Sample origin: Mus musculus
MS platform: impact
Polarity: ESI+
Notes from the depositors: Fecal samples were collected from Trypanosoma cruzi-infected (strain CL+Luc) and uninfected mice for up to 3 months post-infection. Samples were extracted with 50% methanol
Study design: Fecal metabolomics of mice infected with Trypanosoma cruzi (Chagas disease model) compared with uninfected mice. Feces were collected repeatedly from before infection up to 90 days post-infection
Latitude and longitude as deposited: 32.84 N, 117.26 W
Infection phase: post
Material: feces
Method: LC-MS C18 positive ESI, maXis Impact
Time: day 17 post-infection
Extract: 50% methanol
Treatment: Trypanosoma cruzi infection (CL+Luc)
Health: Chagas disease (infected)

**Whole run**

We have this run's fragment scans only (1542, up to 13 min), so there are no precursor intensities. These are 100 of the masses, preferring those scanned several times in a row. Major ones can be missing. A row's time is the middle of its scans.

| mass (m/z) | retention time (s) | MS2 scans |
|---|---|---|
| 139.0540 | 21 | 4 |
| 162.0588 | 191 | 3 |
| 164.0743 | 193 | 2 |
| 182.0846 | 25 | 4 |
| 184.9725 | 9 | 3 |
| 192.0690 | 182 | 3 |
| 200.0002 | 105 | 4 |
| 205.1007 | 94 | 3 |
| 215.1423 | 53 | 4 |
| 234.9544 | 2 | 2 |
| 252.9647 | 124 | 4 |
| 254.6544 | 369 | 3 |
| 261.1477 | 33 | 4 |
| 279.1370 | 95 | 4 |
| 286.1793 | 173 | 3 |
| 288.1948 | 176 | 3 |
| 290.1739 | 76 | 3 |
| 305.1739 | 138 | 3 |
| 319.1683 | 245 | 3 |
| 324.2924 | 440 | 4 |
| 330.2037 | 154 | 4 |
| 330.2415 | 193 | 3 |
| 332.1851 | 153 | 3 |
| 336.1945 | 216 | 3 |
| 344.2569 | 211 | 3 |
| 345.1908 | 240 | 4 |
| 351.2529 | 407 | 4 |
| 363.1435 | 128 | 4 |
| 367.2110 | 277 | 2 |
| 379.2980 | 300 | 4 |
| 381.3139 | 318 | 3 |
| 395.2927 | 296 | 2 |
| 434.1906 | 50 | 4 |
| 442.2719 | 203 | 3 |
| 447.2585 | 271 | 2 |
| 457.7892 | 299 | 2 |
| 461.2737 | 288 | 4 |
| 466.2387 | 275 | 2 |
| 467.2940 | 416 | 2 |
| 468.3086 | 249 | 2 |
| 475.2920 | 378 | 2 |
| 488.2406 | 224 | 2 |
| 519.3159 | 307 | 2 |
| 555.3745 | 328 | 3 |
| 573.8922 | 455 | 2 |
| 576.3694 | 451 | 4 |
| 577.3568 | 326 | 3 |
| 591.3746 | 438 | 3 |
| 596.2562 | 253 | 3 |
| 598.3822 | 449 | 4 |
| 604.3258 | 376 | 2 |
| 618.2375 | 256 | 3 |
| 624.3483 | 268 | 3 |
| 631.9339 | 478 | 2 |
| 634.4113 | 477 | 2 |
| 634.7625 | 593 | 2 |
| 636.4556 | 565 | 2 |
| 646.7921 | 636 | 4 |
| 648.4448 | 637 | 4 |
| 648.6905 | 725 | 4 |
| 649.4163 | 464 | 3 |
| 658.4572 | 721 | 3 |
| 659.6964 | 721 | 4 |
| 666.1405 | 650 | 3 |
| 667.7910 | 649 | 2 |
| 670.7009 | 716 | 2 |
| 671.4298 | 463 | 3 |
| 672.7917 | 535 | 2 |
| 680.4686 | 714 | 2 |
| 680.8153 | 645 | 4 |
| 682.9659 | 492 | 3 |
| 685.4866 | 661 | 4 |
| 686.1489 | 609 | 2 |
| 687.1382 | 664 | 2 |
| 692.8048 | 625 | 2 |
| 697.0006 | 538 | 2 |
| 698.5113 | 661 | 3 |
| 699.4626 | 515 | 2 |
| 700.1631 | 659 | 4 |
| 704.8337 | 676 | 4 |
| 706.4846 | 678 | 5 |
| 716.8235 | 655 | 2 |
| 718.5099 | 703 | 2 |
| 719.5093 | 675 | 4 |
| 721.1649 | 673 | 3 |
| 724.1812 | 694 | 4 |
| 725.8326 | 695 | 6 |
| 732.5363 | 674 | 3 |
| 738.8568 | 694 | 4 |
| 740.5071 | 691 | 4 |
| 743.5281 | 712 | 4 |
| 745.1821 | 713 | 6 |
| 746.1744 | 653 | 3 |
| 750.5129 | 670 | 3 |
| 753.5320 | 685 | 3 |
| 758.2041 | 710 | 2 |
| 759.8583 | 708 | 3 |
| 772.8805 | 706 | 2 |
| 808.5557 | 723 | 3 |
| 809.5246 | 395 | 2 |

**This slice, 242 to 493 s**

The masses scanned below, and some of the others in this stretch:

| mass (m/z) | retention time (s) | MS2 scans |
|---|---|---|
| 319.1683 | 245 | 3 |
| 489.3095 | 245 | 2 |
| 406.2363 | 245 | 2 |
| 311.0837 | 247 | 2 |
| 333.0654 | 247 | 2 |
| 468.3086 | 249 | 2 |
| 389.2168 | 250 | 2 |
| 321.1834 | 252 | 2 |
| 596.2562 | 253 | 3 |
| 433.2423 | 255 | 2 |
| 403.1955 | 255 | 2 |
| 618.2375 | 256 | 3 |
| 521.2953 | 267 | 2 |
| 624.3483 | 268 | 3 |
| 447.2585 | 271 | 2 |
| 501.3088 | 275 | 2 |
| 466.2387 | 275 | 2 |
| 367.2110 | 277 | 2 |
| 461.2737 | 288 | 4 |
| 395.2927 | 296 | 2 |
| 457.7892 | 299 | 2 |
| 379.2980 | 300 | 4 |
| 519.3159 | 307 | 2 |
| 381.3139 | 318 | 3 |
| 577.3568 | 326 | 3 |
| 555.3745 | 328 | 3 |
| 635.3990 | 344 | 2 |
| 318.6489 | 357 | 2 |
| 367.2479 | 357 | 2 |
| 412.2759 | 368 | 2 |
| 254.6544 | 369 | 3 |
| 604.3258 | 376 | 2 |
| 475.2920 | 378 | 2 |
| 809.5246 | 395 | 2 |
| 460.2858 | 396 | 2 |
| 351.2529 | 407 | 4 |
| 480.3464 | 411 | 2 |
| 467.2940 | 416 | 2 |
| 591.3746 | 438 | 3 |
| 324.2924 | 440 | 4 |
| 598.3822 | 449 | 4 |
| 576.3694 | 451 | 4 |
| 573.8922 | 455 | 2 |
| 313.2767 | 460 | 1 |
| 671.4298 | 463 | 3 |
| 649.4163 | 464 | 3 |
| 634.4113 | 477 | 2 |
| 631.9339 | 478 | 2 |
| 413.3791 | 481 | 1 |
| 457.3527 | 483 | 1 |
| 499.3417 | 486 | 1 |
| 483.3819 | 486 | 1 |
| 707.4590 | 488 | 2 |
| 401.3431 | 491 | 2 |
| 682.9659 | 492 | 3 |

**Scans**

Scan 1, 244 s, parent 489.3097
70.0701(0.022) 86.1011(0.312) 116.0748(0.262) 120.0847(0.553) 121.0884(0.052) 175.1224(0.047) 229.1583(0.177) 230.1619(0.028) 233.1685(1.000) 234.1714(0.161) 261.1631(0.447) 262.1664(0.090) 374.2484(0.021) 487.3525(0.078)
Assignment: C26H41N4O5+; most likely C26H40N4O5 as [M+H]+. No structure assigned. Much of the strong signal is not assigned to this ion.

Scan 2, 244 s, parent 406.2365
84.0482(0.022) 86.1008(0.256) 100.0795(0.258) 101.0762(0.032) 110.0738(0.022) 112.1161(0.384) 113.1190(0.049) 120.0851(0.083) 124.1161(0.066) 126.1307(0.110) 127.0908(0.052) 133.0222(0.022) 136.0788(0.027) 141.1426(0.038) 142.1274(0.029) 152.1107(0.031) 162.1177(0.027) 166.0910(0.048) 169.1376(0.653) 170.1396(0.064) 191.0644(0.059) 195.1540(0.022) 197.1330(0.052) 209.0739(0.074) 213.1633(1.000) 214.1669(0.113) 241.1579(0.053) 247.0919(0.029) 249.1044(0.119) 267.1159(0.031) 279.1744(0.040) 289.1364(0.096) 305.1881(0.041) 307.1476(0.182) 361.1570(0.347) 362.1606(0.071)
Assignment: Tentative composition C21H32N3O5+. This scan alone may not settle the call. Much of the strong signal is not assigned to this ion.

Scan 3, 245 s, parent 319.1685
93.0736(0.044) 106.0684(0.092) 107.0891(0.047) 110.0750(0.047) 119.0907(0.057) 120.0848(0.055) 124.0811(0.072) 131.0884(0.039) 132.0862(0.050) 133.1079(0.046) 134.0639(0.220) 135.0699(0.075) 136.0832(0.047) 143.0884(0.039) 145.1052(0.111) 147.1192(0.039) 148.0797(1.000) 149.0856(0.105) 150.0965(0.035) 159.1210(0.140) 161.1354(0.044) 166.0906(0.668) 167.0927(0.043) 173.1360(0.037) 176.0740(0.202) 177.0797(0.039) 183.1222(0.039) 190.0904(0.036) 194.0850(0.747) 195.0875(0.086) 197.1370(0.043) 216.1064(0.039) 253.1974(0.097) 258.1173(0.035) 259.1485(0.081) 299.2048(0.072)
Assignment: Tentative composition C17H23N2O4+. This scan alone may not settle the call. Much of the strong signal is not assigned to this ion.

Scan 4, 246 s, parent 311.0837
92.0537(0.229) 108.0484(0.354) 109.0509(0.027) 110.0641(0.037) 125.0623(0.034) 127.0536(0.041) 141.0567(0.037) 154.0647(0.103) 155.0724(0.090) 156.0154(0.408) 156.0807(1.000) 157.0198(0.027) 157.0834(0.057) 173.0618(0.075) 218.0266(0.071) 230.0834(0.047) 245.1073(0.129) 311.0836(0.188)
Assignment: [M+H]+, C12H14N4O4S, COc1cc(NS(=O)(=O)c2ccc(N)cc2)nc(OC)n1, Sulfadimethoxine [level 2] The isomer Sulfadoxine (COc1ncnc(NS(=O)(=O)c2ccc(N)cc2)c1OC) fits about as well.
Peak formulas, by exact mass:
311.0836 C12H15N4O4S+ (precursor)
156.0807 C11H10N+
155.0724 C8H11O3+
141.0567 C7H9O3+
108.0484 C3H10NOS+
92.0537 C3H10NS+

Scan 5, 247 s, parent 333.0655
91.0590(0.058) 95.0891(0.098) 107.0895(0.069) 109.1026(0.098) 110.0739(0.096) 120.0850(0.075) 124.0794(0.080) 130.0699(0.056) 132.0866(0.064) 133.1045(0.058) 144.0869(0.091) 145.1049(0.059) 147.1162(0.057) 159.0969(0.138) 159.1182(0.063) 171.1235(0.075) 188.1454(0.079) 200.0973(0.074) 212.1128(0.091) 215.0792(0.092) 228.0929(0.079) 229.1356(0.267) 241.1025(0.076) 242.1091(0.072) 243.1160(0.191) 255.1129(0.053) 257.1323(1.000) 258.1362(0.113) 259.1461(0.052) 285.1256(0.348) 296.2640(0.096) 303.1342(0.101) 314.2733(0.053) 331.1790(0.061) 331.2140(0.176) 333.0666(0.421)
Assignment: Elutes with scan 4, and the two masses fit one molecule, C12H14N4O4S, as [M+H]+ there and [M+Na]+ here. The ion is then C12H14N4NaO4S+.

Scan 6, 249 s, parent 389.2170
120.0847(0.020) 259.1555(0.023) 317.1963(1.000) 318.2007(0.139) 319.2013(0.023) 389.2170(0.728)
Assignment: Tentative composition C17H34NaO8+. (p = 0.80).
Ranked candidates for C17H34O8 [M+Na]+:
CCCCOCCOCCOCCOCCOCCOCCC(=O)O, p=0.37
none of these, p=0.63

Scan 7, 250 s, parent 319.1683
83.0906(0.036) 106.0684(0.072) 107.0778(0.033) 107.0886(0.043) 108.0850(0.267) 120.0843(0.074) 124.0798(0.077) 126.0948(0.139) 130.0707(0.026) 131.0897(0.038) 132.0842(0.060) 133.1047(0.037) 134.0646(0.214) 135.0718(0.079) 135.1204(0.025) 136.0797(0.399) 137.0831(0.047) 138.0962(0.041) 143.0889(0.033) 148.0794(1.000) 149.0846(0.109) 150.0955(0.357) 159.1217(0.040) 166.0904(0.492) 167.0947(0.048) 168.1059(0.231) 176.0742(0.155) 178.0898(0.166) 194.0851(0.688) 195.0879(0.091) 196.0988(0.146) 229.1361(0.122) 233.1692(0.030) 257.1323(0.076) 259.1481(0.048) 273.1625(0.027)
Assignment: The ion is C17H23N2O4+. This scan alone may not settle the call. Much of the strong signal is not assigned to this ion.

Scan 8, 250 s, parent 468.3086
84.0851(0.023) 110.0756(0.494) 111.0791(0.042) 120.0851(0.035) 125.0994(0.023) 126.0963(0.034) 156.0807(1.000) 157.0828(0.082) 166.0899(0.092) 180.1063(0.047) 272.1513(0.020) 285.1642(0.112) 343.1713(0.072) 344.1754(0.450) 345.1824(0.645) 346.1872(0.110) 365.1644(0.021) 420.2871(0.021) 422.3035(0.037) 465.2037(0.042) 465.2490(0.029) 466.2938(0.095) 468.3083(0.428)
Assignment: Tentative composition C24H42N3O6+. This scan alone may not settle the call. Much of the strong signal is not assigned to this ion.

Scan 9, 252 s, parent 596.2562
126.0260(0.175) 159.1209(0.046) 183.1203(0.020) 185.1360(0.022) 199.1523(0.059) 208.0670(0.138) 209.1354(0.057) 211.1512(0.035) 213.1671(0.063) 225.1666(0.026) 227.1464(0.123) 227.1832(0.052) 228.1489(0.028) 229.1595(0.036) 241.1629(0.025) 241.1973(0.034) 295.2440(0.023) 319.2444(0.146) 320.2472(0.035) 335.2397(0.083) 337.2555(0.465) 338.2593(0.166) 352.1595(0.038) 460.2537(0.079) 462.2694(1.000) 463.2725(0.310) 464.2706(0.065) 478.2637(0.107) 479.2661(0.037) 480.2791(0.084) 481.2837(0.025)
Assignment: [M+H]+ of C26H45NO10S2; a weak lead is 3-Sulfocholyltaurine, CC(CCC(=O)NCCS(=O)(=O)O)C1CCC2C3C(O)CC4CC(OS(=O)(=O)O)CCC4(C)C3CC(O)C12C or something close to it. (p = 0.52).
Ranked candidates for C26H45NO10S2 [M+H]+:
3-Sulfocholyltaurine, CC(CCC(=O)NCCS(=O)(=O)O)C1CCC2C3C(O)CC4CC(OS(=O)(=O)O)CCC4(C)C3CC(O)C12C, p=0.40
CC(CCC(=O)NCCS(=O)(=O)O)C1CCC2C3C(OS(=O)(=O)O)CC4CC(O)CCC4(C)C3CC(O)C12C, p=0.13
CC(CCC(=O)NCCS(=O)(=O)O)C1CCC2C3C(OS(=O)(=O)O)C(O)C4CC(O)CCC4(C)C3CCC12C, p=0.06
none of these, p=0.41
Peak formulas, by exact mass:
462.2694 C22H40NO9+
460.2537 C22H38NO9+
319.2444 C24H31+
227.1832 C14H27S+
227.1464 C13H23OS+
213.1671 C13H25S+
209.1354 C16H17+
199.1523 C12H23S+
159.1209 C9H19S+

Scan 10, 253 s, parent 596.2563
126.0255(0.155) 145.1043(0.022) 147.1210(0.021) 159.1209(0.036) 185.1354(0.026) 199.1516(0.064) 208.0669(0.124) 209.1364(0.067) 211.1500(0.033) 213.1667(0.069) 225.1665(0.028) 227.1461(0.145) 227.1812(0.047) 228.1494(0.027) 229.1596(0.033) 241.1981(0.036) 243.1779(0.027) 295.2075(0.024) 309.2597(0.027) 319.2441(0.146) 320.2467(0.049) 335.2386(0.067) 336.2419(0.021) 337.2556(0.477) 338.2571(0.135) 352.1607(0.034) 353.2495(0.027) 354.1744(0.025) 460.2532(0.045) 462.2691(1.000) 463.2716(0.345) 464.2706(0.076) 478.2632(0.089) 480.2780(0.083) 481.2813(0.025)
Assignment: [M+H]+ of C26H45NO10S2; a weak lead is 3-Sulfocholyltaurine, CC(CCC(=O)NCCS(=O)(=O)O)C1CCC2C3C(O)CC4CC(OS(=O)(=O)O)CCC4(C)C3CC(O)C12C or something close to it. (p = 0.53).
Ranked candidates for C26H45NO10S2 [M+H]+:
3-Sulfocholyltaurine, CC(CCC(=O)NCCS(=O)(=O)O)C1CCC2C3C(O)CC4CC(OS(=O)(=O)O)CCC4(C)C3CC(O)C12C, p=0.40
CC(CCC(=O)NCCS(=O)(=O)O)C1CCC2C3C(OS(=O)(=O)O)CC4CC(O)CCC4(C)C3CC(O)C12C, p=0.13
CC(CCC(=O)NCCS(=O)(=O)O)C1CCC2C3C(OS(=O)(=O)O)C(O)C4CC(O)CCC4(C)C3CCC12C, p=0.06
none of these, p=0.41
Peak formulas, by exact mass:
462.2691 C22H40NO9+
335.2386 C24H31O+
319.2441 C24H31+
227.1812 C17H23+
209.1364 C13H21S+
199.1516 C12H23S+

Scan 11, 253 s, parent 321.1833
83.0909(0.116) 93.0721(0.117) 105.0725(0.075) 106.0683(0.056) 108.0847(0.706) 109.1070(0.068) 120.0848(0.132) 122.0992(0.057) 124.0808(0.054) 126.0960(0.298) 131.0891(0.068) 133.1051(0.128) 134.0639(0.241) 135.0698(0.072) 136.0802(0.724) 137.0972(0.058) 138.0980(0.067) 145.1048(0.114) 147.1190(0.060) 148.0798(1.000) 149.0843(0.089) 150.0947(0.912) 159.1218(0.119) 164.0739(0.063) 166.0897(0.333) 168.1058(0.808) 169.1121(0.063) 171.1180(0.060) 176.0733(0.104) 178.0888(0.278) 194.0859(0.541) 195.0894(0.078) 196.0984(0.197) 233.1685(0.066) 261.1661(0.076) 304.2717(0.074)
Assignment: Tentative composition C17H25N2O4+. The call may need more than this one scan. Much of the strong signal is not assigned to this ion.

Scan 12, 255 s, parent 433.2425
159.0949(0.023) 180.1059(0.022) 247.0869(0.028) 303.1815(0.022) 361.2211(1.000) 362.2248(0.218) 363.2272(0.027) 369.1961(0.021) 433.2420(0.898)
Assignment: C19H38NaO9+; most likely C19H38O9 as [M+Na]+. No structure assigned. (p = 0.72).
Ranked candidates for C19H38O9 [M+Na]+:
CCCCOCCOCCOCCOCCOCCOCCOCCC(=O)O, p=0.23
none of these, p=0.77
Peak formulas, by exact mass:
433.2420 C19H38NaO9+ (precursor)
361.2211 C16H34NaO7+

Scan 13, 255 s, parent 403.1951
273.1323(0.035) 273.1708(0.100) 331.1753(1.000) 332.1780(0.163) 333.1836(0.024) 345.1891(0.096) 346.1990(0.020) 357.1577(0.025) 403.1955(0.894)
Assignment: C17H32NaO9+; most likely C17H32O9 as [M+Na]+. No structure assigned. (p = 0.83).
Ranked candidates for C17H32O9 [M+Na]+:
C=CCOCCOCCOCCOCCOCCOCCOCC(=O)O, p=0.21
C=COCCOCCOCCOCCOCCOCCOCCC(=O)O, p=0.13
C=CC(=O)OCCOCCOCCOCCOCCOCCOCCO, p=0.04
none of these, p=0.62
Peak formulas, by exact mass:
403.1955 C17H32NaO9+ (precursor)
345.1891 C15H30NaO7+

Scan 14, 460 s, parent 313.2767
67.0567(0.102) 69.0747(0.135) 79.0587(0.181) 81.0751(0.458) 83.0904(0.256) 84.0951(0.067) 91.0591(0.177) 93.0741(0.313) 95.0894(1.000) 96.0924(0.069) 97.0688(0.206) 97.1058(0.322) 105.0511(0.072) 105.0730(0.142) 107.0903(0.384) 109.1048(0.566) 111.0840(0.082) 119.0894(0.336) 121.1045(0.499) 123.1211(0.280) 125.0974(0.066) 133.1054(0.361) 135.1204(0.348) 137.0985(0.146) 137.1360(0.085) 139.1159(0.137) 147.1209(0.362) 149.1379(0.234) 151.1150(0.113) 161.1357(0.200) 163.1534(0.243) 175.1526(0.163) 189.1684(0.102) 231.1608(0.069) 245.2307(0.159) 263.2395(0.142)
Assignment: Tentative composition C19H37O3+. This scan alone may not settle the call. Much of the strong signal is not assigned to this ion.

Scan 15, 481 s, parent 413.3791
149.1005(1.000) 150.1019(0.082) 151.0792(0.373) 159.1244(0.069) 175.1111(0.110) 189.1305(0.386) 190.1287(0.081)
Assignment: Tentative composition C29H49O+. This scan alone may not settle the call. Much of the strong signal is not assigned to this ion.

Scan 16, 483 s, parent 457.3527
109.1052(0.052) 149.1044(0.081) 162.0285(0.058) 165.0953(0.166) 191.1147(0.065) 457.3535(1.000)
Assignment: Tentative composition C26H49O6+. This scan alone may not settle the call.

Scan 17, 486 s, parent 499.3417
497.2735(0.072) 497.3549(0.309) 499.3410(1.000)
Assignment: Tentative composition C29H48NaO5+. This scan alone may not settle the call.

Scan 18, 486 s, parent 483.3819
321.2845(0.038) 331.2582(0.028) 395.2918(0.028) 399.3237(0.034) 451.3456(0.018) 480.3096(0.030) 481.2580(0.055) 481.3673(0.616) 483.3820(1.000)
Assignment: Tentative composition C30H52NaO3+. This scan alone may not settle the call.

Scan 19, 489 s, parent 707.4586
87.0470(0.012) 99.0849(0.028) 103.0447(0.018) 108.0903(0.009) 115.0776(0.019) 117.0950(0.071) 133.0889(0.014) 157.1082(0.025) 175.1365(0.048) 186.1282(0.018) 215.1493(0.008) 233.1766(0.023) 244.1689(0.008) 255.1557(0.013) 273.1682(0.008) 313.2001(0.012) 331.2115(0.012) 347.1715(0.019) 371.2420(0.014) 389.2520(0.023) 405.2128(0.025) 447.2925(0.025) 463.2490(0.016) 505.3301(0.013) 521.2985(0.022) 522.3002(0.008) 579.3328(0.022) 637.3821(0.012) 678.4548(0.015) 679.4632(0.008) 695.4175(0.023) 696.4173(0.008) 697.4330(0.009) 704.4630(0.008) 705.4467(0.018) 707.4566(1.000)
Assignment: Tentative composition C34H68NaO13+. This scan alone may not settle the call.

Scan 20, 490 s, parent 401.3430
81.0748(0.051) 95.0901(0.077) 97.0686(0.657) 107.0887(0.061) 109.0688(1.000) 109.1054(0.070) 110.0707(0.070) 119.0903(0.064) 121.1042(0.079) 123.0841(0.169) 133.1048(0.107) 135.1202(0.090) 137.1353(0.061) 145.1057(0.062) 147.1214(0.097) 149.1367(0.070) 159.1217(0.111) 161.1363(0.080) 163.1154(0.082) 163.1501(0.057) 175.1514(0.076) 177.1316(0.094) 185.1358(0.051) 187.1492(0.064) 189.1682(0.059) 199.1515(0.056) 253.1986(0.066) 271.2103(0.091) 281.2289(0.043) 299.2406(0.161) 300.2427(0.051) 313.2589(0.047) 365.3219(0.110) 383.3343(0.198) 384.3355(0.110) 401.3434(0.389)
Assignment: C27H45O2+; most likely C27H44O2 as [M+H]+. No structure assigned. Much of the strong signal is not assigned to this ion.

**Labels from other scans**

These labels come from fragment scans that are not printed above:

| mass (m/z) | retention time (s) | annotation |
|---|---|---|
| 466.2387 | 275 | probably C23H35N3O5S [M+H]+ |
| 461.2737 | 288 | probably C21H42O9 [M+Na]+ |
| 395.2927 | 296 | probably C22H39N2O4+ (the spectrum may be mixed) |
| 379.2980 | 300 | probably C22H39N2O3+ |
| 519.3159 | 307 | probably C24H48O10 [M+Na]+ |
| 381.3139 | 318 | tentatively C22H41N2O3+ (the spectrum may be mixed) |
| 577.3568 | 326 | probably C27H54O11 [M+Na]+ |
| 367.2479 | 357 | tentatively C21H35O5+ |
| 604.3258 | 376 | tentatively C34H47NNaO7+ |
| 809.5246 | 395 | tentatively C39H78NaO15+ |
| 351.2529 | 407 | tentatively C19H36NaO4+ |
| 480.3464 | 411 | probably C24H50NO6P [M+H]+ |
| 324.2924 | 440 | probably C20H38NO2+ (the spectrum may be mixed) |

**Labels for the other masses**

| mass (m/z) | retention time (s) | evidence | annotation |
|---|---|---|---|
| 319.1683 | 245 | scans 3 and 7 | tentatively C17H23N2O4+ (the spectrum may be mixed) |
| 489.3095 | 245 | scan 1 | probably C26H40N4O5 [M+H]+ (the spectrum may be mixed) |
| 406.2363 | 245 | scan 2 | tentatively C21H32N3O5+ (the spectrum may be mixed) |
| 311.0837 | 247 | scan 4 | putatively Sulfadimethoxine or an isomer, C12H14N4O4S [M+H]+, often an added standard |
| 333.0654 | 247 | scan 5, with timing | probably [M+Na]+ of the molecule that gives 311.0837 (putatively Sulfadimethoxine or an isomer), often an added standard |
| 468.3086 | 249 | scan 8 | tentatively C24H42N3O6+ (the spectrum may be mixed) |
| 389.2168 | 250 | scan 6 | tentatively C17H34NaO8+, in a PEG-type series, so probably a contaminant |
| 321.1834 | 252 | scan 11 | tentatively C17H25N2O4+ (the spectrum may be mixed) |
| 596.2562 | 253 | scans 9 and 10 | tentatively 3-Sulfocholyltaurine or an isomer, C26H45NO10S2 [M+H]+ |
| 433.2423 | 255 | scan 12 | probably C19H38O9 [M+Na]+, in a PEG-type series, so probably a contaminant |
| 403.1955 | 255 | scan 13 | probably C17H32O9 [M+Na]+ |
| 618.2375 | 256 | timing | probably [M+Na]+ of the molecule that gives 596.2562 (tentatively 3-Sulfocholyltaurine or an isomer) |
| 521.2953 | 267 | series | likely an ethoxylated polymer, in a series with steps of C2H4O |
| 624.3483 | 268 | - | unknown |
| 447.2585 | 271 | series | likely an ethoxylated polymer, in a series with steps of C2H4O |
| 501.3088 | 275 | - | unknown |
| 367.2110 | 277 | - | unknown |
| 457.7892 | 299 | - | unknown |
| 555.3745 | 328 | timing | probably [M+H]+ of the molecule that gives 577.3568 (C27H54O11) |
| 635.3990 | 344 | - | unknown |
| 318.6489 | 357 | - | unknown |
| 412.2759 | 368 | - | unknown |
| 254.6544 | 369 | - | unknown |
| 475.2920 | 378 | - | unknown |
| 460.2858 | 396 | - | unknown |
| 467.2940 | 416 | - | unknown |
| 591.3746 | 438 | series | likely an ethoxylated polymer, in a series with steps of C2H4O |
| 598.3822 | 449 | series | likely an ethoxylated polymer, in a series with steps of C2H4O |
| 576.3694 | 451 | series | likely an ethoxylated polymer, in a series with steps of C2H4O |
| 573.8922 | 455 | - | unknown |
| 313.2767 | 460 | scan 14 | tentatively C19H37O3+ (the spectrum may be mixed) |
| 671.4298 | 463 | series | likely an ethoxylated polymer, in a series with steps of C2H4O |
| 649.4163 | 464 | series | likely an ethoxylated polymer, in a series with steps of C2H4O |
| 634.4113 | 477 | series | likely an ethoxylated polymer, in a series with steps of C2H4O |
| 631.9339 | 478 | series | likely an ethoxylated polymer, in a series with steps of C2H4O |
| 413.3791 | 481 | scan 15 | tentatively C29H49O+ (the spectrum may be mixed) |
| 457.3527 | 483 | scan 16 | tentatively C26H49O6+ |
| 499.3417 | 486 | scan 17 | tentatively C29H48NaO5+ |
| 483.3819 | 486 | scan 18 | tentatively C30H52NaO3+ |
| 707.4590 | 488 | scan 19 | tentatively C34H68NaO13+, in a PEG-type series, so probably a contaminant |
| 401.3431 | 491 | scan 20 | probably C27H44O2 [M+H]+ (the spectrum may be mixed) |
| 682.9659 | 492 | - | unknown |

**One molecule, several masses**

- At 247 s, 2 masses probably come from one molecule, putatively Sulfadimethoxine or an isomer (C12H14N4O4S), often an added standard: 311.0837 [M+H]+ and 333.0654 [M+Na]+.
- At 253 s, 2 masses probably come from one molecule, tentatively 3-Sulfocholyltaurine or an isomer (C26H45NO10S2): 596.2562 [M+H]+ and 618.2375 [M+Na]+.
- At 326 s, 2 masses probably come from one molecule, C27H54O11: 577.3568 [M+Na]+ and 555.3745 [M+H]+.